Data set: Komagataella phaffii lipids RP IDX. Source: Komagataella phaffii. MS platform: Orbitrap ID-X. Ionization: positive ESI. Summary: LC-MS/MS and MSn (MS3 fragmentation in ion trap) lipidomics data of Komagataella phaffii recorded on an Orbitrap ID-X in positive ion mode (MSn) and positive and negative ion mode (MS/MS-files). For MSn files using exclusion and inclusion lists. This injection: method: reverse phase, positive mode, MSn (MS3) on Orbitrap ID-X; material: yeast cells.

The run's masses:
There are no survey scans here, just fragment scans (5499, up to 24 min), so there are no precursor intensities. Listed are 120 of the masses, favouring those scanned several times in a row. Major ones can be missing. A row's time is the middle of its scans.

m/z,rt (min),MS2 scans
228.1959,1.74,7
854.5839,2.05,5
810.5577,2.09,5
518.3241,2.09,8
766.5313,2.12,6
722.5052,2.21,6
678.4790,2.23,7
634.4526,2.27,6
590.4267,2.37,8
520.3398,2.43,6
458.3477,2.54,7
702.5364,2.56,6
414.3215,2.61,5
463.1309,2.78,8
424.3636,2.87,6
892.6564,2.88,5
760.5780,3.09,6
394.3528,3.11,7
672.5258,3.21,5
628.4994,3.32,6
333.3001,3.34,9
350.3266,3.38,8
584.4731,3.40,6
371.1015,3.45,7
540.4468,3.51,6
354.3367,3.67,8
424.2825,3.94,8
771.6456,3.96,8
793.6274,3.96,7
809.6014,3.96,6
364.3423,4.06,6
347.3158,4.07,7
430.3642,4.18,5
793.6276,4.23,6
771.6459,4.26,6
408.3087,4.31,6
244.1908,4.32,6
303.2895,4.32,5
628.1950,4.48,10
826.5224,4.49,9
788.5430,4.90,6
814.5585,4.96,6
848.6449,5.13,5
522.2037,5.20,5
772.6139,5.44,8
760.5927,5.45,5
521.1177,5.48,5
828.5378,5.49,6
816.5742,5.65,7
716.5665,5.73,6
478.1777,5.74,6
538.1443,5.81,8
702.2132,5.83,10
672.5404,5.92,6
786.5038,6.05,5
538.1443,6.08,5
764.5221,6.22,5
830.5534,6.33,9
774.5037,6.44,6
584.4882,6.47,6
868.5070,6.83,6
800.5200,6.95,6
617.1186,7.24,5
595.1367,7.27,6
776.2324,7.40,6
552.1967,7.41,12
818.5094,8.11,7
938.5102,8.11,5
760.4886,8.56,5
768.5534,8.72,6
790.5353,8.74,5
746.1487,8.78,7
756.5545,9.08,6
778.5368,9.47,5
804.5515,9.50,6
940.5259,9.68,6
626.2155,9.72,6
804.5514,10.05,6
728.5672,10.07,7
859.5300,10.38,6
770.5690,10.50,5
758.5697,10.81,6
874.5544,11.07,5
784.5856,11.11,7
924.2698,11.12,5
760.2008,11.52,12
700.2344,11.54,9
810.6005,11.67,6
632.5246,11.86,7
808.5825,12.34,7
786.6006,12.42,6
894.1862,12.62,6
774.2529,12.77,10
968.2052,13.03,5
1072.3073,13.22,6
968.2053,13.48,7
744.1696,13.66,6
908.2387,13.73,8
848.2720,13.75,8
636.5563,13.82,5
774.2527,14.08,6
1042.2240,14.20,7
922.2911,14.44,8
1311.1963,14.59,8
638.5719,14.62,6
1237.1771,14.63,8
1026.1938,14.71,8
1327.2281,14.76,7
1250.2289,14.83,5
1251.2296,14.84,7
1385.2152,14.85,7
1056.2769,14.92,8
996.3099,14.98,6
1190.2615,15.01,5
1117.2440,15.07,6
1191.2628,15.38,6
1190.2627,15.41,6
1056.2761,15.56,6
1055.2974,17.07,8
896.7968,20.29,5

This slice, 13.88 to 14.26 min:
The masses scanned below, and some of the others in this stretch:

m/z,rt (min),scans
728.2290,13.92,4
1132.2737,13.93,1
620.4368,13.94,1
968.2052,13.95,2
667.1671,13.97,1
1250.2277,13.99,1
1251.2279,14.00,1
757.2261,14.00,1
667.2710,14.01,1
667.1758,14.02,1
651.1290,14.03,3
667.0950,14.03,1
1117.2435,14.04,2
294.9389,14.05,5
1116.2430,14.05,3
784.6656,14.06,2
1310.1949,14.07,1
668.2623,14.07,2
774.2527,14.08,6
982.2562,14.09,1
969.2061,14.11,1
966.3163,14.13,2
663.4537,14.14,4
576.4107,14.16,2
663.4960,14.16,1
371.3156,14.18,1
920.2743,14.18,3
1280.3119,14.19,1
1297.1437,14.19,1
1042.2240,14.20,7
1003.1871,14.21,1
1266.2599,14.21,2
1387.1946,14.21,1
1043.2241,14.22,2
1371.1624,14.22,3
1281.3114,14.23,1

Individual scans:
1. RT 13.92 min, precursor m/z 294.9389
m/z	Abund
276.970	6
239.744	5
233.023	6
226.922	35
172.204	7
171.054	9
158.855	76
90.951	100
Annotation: Likely salt cluster ion. Confidence 0.65.

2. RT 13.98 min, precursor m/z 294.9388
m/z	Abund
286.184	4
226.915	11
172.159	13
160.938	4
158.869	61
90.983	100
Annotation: Likely salt cluster ion. This scan alone may not settle the call. Confidence 0.78.

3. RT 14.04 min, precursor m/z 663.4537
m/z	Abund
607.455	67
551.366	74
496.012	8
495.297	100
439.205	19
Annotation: Ion formula C42H64O4P+; adduct and structure open. This scan alone may not settle the call. Some main peaks are unassigned, so the spectrum may be mixed.

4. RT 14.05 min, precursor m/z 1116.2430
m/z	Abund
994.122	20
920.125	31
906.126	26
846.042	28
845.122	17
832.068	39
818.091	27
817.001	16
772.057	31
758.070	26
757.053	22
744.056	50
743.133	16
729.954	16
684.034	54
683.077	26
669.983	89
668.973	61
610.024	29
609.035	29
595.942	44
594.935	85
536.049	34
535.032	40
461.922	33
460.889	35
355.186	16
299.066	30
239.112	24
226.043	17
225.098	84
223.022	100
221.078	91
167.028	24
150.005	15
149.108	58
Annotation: Likely siloxane background ion. This scan alone may not settle the call. Confidence 0.93.

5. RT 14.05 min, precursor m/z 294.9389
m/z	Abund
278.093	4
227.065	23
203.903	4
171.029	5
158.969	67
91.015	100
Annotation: Likely salt cluster ion. This scan alone may not settle the call. Confidence 0.78.

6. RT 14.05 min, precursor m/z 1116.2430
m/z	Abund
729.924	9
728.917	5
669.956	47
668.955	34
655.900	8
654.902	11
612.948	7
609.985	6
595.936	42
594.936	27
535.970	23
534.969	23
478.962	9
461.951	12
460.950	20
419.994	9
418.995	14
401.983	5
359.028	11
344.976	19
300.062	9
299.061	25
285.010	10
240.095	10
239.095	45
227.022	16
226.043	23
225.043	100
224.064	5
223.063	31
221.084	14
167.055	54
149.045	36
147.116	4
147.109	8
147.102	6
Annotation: Likely siloxane background ion. Confidence 0.95.

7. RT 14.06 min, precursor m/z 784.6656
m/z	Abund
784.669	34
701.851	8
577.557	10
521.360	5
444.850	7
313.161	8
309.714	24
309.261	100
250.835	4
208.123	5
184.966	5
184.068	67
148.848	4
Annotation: Tentative composition C46H90NO8+. Some main peaks are unassigned, so the spectrum may be mixed.

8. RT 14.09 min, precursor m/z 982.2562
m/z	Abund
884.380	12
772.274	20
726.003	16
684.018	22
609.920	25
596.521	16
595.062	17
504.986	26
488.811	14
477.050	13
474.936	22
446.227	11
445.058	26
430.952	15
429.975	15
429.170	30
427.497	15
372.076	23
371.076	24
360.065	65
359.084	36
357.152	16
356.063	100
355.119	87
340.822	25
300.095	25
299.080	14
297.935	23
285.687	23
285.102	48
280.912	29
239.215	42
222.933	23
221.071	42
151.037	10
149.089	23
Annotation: Likely siloxane background ion. This scan alone may not settle the call. Confidence 0.93.

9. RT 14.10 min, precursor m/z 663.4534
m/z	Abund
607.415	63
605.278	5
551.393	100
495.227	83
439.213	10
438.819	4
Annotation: Ion formula C42H64O4P+; adduct and structure open. This scan alone may not settle the call.

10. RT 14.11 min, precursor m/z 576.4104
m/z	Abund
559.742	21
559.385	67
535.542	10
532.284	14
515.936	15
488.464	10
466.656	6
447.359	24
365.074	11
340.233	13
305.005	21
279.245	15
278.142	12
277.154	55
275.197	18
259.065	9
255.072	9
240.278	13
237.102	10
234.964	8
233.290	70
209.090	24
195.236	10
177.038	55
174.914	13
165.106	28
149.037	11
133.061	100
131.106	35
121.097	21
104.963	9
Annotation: Fragments with one fitting formula: 131.106 C7H15O2+, 121.097 C4H13N2O2+.

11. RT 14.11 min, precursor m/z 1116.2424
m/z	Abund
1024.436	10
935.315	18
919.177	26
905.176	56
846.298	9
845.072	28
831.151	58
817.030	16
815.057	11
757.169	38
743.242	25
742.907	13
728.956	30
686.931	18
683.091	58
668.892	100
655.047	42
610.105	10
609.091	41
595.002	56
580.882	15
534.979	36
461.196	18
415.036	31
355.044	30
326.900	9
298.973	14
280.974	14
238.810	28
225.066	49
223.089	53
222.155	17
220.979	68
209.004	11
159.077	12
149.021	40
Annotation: Likely siloxane background ion. This scan alone may not settle the call. Confidence 0.93.

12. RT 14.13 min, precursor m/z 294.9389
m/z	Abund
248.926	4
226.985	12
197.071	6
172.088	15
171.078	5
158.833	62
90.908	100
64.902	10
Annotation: Likely salt cluster ion. Confidence 0.65.

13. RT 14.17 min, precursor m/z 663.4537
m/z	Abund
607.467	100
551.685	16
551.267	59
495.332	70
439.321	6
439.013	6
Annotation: Ion formula C42H64O4P+; adduct and structure open. This scan alone may not settle the call.

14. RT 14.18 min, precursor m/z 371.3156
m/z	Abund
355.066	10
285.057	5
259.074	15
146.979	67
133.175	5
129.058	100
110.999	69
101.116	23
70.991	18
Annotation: Ion formula C22H43O4+; adduct and structure open. This scan alone may not settle the call. Some main peaks are unassigned, so the spectrum may be mixed.

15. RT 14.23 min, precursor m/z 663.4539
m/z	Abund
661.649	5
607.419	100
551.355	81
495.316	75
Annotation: Ion formula C42H64O4P+; adduct and structure open. This scan alone may not settle the call. Some main peaks are unassigned, so the spectrum may be mixed.

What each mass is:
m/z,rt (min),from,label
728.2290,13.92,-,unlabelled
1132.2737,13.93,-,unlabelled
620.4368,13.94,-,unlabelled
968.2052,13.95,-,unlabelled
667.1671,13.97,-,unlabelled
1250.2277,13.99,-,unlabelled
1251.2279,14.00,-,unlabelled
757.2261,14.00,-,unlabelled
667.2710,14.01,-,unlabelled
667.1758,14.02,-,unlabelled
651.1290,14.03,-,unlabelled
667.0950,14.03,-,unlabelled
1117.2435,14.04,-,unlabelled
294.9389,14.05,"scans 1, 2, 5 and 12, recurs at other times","probably a salt cluster ion (perhaps background, or a peak's tail)"
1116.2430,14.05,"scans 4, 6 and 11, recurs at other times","probably a siloxane background ion (perhaps background, or a peak's tail)"
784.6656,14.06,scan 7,tentatively C46H90NO8+ (the spectrum may be mixed)
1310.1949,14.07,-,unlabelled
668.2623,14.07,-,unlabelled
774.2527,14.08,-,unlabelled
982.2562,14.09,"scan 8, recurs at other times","probably a siloxane background ion (perhaps background, or a peak's tail)"
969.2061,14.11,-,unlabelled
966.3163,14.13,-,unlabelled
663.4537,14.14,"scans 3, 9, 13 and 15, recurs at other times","probably C42H64O4P+ (the spectrum may be mixed) (perhaps background, or a peak's tail)"
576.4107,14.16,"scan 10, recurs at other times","unlabelled (perhaps background, or a peak's tail)"
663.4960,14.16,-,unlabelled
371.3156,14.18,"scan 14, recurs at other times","probably C22H43O4+ (the spectrum may be mixed) (perhaps background, or a peak's tail)"
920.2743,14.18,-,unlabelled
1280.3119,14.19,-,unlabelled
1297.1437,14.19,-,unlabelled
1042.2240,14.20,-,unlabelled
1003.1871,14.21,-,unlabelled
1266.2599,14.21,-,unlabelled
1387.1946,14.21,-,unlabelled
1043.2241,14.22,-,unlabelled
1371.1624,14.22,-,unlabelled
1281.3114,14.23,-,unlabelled